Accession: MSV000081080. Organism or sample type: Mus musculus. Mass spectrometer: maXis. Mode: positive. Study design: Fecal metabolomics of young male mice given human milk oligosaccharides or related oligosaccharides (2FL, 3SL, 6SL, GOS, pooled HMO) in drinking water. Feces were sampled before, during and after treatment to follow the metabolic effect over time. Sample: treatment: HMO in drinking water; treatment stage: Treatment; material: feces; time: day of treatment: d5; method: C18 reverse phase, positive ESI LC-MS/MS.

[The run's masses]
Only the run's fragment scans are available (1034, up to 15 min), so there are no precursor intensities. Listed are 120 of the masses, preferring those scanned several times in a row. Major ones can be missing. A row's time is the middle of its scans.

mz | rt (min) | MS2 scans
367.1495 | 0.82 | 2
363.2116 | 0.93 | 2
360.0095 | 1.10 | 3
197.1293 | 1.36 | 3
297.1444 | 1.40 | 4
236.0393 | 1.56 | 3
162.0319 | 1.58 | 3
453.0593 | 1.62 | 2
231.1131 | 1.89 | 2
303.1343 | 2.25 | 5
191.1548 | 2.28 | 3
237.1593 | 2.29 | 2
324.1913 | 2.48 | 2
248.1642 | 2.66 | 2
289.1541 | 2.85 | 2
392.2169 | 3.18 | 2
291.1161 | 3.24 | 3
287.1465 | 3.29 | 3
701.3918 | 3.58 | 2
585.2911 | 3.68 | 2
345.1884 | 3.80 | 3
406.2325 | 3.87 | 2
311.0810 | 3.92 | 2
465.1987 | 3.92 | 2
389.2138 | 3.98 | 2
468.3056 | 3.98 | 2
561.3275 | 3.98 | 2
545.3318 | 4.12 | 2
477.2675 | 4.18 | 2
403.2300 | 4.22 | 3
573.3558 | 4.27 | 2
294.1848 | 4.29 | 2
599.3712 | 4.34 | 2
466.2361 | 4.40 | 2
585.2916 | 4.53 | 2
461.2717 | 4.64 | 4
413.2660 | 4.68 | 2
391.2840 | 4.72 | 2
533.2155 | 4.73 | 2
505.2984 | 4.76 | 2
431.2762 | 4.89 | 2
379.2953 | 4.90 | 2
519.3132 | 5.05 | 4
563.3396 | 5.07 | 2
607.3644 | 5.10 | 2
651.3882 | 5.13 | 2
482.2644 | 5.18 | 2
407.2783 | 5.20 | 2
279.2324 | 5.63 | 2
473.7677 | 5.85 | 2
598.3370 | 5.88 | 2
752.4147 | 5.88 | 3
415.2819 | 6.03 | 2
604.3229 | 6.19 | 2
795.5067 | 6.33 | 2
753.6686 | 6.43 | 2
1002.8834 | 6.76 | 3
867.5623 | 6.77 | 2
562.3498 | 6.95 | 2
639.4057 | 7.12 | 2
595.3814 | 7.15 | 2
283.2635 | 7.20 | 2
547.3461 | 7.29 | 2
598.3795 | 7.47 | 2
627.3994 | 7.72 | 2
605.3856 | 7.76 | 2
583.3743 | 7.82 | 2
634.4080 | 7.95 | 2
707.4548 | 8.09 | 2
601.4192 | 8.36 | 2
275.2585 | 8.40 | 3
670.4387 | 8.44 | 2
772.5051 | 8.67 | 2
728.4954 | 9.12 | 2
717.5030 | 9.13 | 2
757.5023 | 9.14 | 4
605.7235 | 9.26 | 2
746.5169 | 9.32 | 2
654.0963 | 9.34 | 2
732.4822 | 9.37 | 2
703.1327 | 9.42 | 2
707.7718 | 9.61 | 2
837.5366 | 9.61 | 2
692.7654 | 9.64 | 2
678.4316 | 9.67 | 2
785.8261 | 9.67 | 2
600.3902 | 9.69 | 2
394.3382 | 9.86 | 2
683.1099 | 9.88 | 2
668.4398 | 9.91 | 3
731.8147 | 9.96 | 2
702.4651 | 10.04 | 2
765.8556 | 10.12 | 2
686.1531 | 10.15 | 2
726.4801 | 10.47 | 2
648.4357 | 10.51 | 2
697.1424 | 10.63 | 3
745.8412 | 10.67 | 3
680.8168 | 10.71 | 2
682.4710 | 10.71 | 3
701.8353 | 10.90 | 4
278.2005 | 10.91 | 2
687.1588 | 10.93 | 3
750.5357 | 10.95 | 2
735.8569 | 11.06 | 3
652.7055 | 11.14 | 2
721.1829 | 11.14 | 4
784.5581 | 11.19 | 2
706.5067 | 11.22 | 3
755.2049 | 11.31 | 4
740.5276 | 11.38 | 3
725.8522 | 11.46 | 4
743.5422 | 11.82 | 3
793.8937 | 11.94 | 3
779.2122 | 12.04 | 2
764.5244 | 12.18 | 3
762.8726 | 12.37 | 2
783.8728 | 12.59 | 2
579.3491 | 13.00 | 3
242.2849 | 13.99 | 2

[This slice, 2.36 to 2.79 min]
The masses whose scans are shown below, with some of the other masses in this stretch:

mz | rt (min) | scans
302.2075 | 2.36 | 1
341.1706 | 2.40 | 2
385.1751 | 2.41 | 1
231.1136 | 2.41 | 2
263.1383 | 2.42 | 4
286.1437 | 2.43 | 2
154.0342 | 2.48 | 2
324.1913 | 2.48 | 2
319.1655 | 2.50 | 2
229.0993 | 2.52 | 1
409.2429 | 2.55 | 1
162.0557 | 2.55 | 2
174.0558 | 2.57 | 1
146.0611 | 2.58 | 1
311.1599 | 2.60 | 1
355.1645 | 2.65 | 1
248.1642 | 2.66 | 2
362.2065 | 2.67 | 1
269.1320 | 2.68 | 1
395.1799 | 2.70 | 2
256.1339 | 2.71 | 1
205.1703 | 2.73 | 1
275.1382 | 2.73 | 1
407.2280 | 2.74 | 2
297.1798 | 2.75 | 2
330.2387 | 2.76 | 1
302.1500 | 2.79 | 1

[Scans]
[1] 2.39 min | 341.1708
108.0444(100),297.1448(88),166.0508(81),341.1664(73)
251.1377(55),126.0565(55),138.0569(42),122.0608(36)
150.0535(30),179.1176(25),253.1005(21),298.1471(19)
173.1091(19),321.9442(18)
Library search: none. No formula scored well. Losses from the precursor: C6H10O5 to 179.1176. By mass alone: 122.0608 C7H8NO+.

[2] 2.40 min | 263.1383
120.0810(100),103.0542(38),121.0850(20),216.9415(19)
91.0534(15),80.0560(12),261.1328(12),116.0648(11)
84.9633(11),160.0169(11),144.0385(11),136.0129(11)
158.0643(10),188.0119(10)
Ion C14H19N2O3+, likely [M+H]+ of C14H18N2O3; structure open. Class: Carboxylic acids and derivatives.
Annotated peaks: 120.0810 C8H10N+ (C6H9NO3 lost); 103.0542 C8H7+ (C6H12N2O3 lost); 91.0534 C7H7+ (C7H12N2O3 lost)

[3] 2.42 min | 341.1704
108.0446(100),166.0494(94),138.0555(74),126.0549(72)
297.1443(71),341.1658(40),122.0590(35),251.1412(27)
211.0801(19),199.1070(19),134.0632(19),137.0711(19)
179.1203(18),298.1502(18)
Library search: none. Formula candidates: C16H25N2O6+, score 0.36.

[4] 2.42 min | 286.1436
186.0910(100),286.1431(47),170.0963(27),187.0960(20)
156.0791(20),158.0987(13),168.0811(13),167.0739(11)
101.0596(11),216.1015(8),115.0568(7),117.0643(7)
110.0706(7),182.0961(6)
Ion C17H20NO3+, likely [M+H]+ of C17H19NO3; structure open.
Annotated peaks: 286.1431 precursor; 216.1015 C13H14NO2+ (C4H6O lost); 186.0910 C12H12NO+ (C5H8O2 lost); 182.0961 C13H12N+ (C4H8O3 lost); 170.0963 C12H12N+ (C5H8O3 lost); 168.0811 C12H10N+ (C5H10O3 lost); 167.0739 C12H9N+•; 101.0596 C5H9O2+ (C12H11NO lost)

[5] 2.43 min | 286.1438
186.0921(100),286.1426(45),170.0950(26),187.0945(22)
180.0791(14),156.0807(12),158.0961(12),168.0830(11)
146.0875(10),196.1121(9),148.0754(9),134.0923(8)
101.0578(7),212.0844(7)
Ion C17H20NO3+, likely [M+H]+ of C17H19NO3; structure open.
Annotated peaks: 286.1426 precursor; 196.1121 C14H14N+ (C3H6O3 lost); 186.0921 C12H12NO+ (C5H8O2 lost); 180.0791 C10H12O3+•; 158.0961 C11H12N+ (C6H8O3 lost); 156.0807 C11H10N+ (C6H10O3 lost); 148.0754 C9H10NO+ (C8H10O2 lost)

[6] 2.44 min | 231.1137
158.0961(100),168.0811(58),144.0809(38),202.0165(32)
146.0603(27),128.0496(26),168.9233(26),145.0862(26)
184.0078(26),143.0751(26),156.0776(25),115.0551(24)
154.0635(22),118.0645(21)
Ion C13H15N2O2+, likely [M+H]+ of C13H14N2O2; structure open. Some main peaks are unassigned, so the spectrum may be mixed.

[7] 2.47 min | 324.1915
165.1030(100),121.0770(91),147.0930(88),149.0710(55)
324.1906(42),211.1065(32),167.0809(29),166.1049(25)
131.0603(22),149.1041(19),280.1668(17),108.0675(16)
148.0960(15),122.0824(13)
Ion C16H26N3O4+, likely [M+H]+ of C16H25N3O4; structure open. A better scan would help confirm this.
Annotated peaks: 324.1906 precursor; 280.1668 C14H22N3O3+ (C2H4O lost); 167.0809 C8H11N2O2+ (C8H15NO2 lost); 165.1030 C9H13N2O+ (C7H13NO3 lost); 149.0710 C8H9N2O+ (C8H17NO3 lost); 147.0930 C9H11N2+ (C7H15NO4 lost); 131.0603 C8H7N2+ (C8H19NO4 lost); 121.0770 C7H9N2+; 108.0675 C6H8N2+•

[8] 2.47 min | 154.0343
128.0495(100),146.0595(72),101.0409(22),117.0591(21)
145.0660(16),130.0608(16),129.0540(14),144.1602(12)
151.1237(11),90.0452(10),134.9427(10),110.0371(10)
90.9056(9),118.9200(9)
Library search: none. No formula scored well.

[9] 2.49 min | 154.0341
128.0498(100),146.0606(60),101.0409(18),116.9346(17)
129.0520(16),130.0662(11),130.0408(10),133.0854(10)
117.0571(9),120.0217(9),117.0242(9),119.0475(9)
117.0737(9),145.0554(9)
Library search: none. No formula scored well.

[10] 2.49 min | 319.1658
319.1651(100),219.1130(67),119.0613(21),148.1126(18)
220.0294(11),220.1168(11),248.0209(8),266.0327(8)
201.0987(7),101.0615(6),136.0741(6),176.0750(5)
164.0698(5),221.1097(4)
Best ion formula, uncertain: C17H23N2O4+.
Annotated peaks: 319.1651 precursor; 219.1130 C12H15N2O2+ (C5H8O2 lost); 148.1126 C10H14N+ (C7H9NO4 lost); 119.0613 C7H7N2+

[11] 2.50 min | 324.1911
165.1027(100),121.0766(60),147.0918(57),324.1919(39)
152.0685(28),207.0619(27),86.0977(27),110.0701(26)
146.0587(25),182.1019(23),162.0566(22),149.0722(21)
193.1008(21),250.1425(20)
Best ion formula, uncertain: C16H26N3O4+.

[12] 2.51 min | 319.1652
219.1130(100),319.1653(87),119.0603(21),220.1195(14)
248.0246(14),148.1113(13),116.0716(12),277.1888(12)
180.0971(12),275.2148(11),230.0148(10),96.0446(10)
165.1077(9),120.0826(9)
Best ion formula, uncertain: C17H23N2O4+.
Annotated peaks: 319.1653 precursor; 219.1130 C12H15N2O2+ (C5H8O2 lost); 119.0603 C7H7N2+; 116.0716 C5H10NO2+; 96.0446 C5H6NO+

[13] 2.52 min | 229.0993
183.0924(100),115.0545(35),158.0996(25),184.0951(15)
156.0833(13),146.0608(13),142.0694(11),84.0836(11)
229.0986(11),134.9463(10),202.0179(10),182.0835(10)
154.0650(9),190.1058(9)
Best ion formula, uncertain: C10H17N2O2S+. The call may need more than this one scan.

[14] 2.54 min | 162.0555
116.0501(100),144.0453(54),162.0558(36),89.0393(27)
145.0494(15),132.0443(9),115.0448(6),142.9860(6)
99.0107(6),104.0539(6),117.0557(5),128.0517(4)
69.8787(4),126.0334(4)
Ion C9H8NO2+, likely [M+H]+ of C9H7NO2; structure open. Class: Quinolines and derivatives. A better scan would help confirm this.
Annotated peaks: 162.0558 precursor; 144.0453 C9H6NO+ (H2O lost); 132.0443 C8H6NO+ (CH2O lost); 116.0501 C8H6N+ (CH2O2 lost); 89.0393 C7H5+ (C2H3NO2 lost)
Structure candidates for C9H7NO2 [M+H]+, most likely first: 2,8-Quinolinediol, O=c1ccc2cccc(O)c2[nH]1: 0.12; quinoline-2,6-diol, Oc1ccc2nc(O)ccc2c1: 0.04; Quinoline-4,8-diol, Oc1ccnc2c(O)cccc12: 0.04; none of these: 0.80

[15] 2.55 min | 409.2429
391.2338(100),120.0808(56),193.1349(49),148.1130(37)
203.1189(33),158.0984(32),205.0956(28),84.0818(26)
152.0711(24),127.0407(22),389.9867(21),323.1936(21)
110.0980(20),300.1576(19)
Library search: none. No formula scored well. Losses from the precursor: H2O to 391.2338. By mass alone: 148.1130 C10H14N+, 120.0808 C8H10N+, 84.0818 C5H10N+. Commonly read as 120.0808 (phenylalanine immonium), 84.0818 (lysine or pipecolate immonium), though other structures fit.

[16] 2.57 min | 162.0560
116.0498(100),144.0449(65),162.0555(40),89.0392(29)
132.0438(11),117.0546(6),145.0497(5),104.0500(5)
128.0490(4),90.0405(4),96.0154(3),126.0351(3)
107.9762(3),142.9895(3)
Ion C9H8NO2+, likely [M+H]+ of C9H7NO2; structure open. Class: Quinolines and derivatives.
Annotated peaks: 162.0555 precursor; 144.0449 C9H6NO+ (H2O lost); 132.0438 C8H6NO+ (CH2O lost); 116.0498 C8H6N+ (CH2O2 lost); 104.0500 C7H6N+ (C2H2O2 lost); 89.0392 C7H5+ (C2H3NO2 lost)

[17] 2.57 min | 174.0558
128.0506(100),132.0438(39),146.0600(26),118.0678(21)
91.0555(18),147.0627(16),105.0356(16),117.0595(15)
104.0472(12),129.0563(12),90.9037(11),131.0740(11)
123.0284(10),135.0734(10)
Ion C10H8NO2+, likely [M+H]+ of C10H7NO2; structure open.
Annotated peaks: 146.0600 C9H8NO+ (CO lost); 132.0438 C8H6NO+ (C2H2O lost); 128.0506 C9H6N+ (CH2O2 lost); 91.0555 C7H7+ (C3HNO2 lost)
Structure candidates, most likely first: (2-oxo-2,3-dihydro-1H-indol-3-yl)acetic acid, O=C(O)CC1C(O)=Nc2ccccc21 as [M+H-H2O]+: 0.07; 2-quinolinecarboxylic acid, O=C(O)c1ccc2ccccc2n1 as [M+H]+: 0.04; 4-benzylidene-1,3-oxazol-5-one, O=C1OC=NC1=Cc1ccccc1 as [M+H]+: 0.04; none of these: 0.85

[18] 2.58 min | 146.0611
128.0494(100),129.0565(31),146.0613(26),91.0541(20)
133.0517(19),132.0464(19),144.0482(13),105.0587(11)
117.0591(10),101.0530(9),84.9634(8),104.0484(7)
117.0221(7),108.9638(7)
Composition C9H8NO+; not identified further. A better scan would help confirm this.
Annotated peaks: 146.0613 precursor; 133.0517 C8H7NO+•; 128.0494 C9H6N+ (H2O lost); 91.0541 C7H7+ (C2HNO lost)

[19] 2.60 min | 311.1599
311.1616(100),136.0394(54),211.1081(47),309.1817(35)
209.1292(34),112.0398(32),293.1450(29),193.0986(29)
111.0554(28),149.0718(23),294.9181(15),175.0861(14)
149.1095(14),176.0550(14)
Best ion formula, uncertain: C15H23N2O5+.
Annotated peaks: 311.1616 precursor; 211.1081 C10H15N2O3+ (C5H8O2 lost); 209.1292 C11H17N2O2+ (C4H6O3 lost); 193.0986 C10H13N2O2+ (C5H10O3 lost); 176.0550 C6H10NO5+ (C9H13N lost); 175.0861 C10H11N2O+ (C5H12O4 lost); 149.0718 C8H9N2O+ (C7H14O4 lost); 136.0394 C7H6NO2+ (C8H17NO3 lost); 112.0398 C5H6NO2+ (C10H17NO3 lost); 111.0554 C5H7N2O+

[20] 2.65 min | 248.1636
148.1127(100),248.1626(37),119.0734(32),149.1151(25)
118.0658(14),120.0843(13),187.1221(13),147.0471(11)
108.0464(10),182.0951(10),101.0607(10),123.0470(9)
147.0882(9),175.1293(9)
Ion C15H22NO2+, likely [M+H]+ of C15H21NO2; structure open.
Annotated peaks: 248.1626 precursor; 148.1127 C10H14N+ (C5H8O2 lost); 119.0734 C8H9N+•; 118.0658 C8H8N+ (C7H14O2 lost); 101.0607 C5H9O2+ (C10H13N lost)

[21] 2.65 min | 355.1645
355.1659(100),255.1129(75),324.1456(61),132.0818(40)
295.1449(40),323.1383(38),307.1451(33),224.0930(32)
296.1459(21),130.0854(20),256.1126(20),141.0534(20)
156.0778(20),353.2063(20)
Best ion formula, uncertain: C20H23N2O4+.
Annotated peaks: 355.1659 precursor; 324.1456 C19H20N2O3+•; 323.1383 C19H19N2O3+ (CH4O lost); 307.1451 C19H19N2O2+ (CH4O2 lost); 295.1449 C18H19N2O2+ (C2H4O2 lost); 256.1126 C19H14N+; 255.1129 C15H15N2O2+ (C5H8O2 lost); 224.0930 C11H14NO4+ (C9H9N lost); 132.0818 C9H10N+
Structure candidates for C20H22N2O4 [M+H]+, most likely first: Alstolucine E, COC(=O)C1=C2Nc3c(O)cccc3C23CCN2CC(C(C)=O)C1CC23: 0.14; none of these: 0.86

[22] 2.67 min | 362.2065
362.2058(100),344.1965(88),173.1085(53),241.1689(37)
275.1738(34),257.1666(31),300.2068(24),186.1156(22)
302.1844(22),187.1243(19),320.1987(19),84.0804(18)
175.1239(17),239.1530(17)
Ion C19H28N3O4+, likely [M+H]+ of C19H27N3O4; structure open. A better scan would help confirm this.
Annotated peaks: 362.2058 precursor; 344.1965 C19H26N3O3+ (H2O lost); 320.1987 C17H26N3O3+ (C2H2O lost); 300.2068 C18H26N3O+ (CH2O3 lost); 257.1666 C16H21N2O+ (C3H7NO3 lost); 239.1530 C13H21NO3+•; 187.1243 C12H15N2+ (C7H13NO4 lost); 186.1156 C12H14N2+•; 175.1239 C11H15N2+ (C8H13NO4 lost); 173.1085 C11H13N2+ (C8H15NO4 lost); 84.0804 C5H10N+

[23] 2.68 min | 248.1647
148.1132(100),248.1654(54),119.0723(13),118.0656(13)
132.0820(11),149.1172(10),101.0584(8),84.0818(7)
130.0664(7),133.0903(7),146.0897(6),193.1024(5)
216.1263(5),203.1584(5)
Ion C15H22NO2+, likely [M+H]+ of C15H21NO2; structure open. A better scan would help confirm this.
Annotated peaks: 248.1654 precursor; 148.1132 C10H14N+ (C5H8O2 lost); 132.0820 C9H10N+ (C6H12O2 lost); 130.0664 C9H8N+ (C6H14O2 lost); 119.0723 C8H9N+•; 118.0656 C8H8N+ (C7H14O2 lost); 84.0818 C5H10N+ (C10H12O2 lost)

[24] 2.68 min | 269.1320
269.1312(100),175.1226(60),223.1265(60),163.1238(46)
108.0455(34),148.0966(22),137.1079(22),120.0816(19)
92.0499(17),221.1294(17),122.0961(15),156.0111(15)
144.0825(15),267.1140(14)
Best ion formula, uncertain: C13H21N2O2S+.
Annotated peaks: 269.1312 precursor; 223.1265 C12H19N2S+ (CH2O2 lost); 221.1294 C12H17N2O2+ (CH4S lost); 175.1226 C11H15N2+ (C2H6O2S lost); 163.1238 C10H15N2+ (C3H6O2S lost); 156.0111 C6H6NO2S+ (C7H15N lost); 137.1079 C8H13N2+ (C5H8O2S lost); 122.0961 C8H12N+ (C5H9NO2S lost); 120.0816 C8H10N+ (C5H11NO2S lost); 108.0455 C6H6NO+ (C7H15NOS lost); 92.0499 C6H6N+ (C7H15NO2S lost)

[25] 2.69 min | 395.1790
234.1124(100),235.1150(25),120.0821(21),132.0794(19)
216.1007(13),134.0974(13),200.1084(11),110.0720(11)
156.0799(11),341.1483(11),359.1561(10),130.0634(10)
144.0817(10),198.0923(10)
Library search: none. No formula scored well. Losses from the precursor: 3 H2O to 341.1483. By mass alone: 144.0817 C10H10N+, 134.0974 C9H12N+, 120.0821 C8H10N+. Commonly read as 120.0821 (phenylalanine immonium), though other structures fit.

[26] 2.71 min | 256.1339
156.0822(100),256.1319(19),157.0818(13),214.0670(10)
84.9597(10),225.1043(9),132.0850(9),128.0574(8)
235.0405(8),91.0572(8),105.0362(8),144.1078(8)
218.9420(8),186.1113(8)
Composition C16H18NO2+; not identified further. A better scan would help confirm this.
Annotated peaks: 256.1319 precursor; 156.0822 C11H10N+ (C5H8O2 lost)
Structure candidates, most likely first: Prodolic acid, CCCC1(CC(=O)O)OCCc2c1[nH]c1ccccc21 as [M+H-H2O]+: 0.23; tert-butyl (NE)-N-(naphthalen-1-ylmethylidene)carbamate, CC(C)(C)OC(=O)N=Cc1cccc2ccccc12 as [M+H]+: 0.03; Cc1ccc2c(c1)C1OCCC1C(c1ccco1)N2 as [M+H]+: 0.03; none of these: 0.71

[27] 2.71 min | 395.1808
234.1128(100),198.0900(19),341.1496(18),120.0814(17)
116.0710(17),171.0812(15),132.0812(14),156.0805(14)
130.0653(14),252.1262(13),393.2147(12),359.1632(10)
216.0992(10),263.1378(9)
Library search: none. No formula scored well. Losses from the precursor: 3 H2O to 341.1496. By mass alone: 156.0805 C11H10N+, 132.0812 C9H10N+, 130.0653 C9H8N+, 120.0814 C8H10N+, 116.0710 C5H10NO2+. Commonly read as 120.0814 (phenylalanine immonium), though other structures fit.

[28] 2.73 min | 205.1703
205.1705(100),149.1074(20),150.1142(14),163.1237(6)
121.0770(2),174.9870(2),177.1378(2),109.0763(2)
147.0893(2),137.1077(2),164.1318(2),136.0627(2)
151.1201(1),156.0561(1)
Ion C13H21N2+, likely [M+H]+ of C13H20N2; structure open. A better scan would help confirm this.
Annotated peaks: 205.1705 precursor; 163.1237 C10H15N2+ (C3H6 lost); 149.1074 C9H13N2+ (C4H8 lost); 137.1077 C8H13N2+ (C5H8 lost); 121.0770 C7H9N2+ (C6H12 lost); 109.0763 C6H9N2+ (C7H12 lost)

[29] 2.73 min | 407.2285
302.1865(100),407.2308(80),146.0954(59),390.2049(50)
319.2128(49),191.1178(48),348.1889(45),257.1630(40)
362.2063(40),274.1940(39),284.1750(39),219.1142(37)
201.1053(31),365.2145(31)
Composition C20H31N4O5+; not identified further. Class: Carboxylic acids and derivatives.
Annotated peaks: 407.2308 precursor; 390.2049 C20H28N3O5+ (NH3 lost); 362.2063 C19H28N3O4+ (CH3NO lost); 319.2128 C17H27N4O2+ (C3H4O3 lost); 302.1865 C17H24N3O2+ (C3H7NO3 lost); 284.1750 C17H22N3O+ (C3H9NO4 lost); 219.1142 C12H15N2O2+ (C8H16N2O3 lost); 191.1178 C11H15N2O+

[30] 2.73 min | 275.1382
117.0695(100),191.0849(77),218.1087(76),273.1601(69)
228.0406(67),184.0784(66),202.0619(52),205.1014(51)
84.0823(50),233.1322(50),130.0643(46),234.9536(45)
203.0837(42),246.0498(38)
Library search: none. No formula scored well. By mass alone: 117.0695 C9H9+.

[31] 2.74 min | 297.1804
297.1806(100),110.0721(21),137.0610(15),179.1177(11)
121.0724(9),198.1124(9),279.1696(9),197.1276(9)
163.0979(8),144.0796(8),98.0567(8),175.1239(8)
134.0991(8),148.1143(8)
Best ion formula, uncertain: C15H25N2O4+. Another ion of the same compound would help confirm this.

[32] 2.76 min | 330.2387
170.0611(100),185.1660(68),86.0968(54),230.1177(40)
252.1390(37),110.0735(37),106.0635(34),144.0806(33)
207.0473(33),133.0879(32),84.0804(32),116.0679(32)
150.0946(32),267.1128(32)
Composition C16H32N3O4+; not identified further. A better scan would help confirm this. Some main peaks are unassigned, so the spectrum may be mixed.

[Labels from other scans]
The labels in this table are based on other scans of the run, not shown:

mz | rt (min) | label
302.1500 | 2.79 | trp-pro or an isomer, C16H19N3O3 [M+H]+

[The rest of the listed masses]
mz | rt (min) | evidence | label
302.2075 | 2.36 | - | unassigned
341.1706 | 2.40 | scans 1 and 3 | unassigned
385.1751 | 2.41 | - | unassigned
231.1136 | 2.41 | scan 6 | probably C13H14N2O2 [M+H]+ (the spectrum may be mixed)
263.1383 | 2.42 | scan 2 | probably C14H18N2O3 [M+H]+
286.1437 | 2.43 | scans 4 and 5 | probably C17H19NO3 [M+H]+
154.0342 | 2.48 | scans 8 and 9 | unassigned
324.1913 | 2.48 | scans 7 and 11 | probably C16H25N3O4 [M+H]+
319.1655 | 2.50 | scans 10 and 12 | tentatively C17H23N2O4+
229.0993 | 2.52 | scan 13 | tentatively C10H17N2O2S+
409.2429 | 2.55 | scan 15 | unassigned
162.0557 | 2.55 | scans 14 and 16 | probably C9H7NO2 [M+H]+
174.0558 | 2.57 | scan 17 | probably C10H7NO2 [M+H]+
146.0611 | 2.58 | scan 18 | probably C9H8NO+
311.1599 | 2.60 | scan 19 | tentatively C15H23N2O5+
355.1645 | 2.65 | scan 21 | tentatively C20H23N2O4+
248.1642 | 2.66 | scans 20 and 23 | probably C15H21NO2 [M+H]+
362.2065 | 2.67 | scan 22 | probably C19H27N3O4 [M+H]+
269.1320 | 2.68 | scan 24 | tentatively C13H21N2O2S+
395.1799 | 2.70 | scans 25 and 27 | unassigned
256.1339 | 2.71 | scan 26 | probably C16H18NO2+
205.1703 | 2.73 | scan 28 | probably C13H20N2 [M+H]+
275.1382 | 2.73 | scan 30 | unassigned
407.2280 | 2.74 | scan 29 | C20H31N4O5+
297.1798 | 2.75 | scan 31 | tentatively C15H25N2O4+
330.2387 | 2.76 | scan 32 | probably C16H32N3O4+ (the spectrum may be mixed)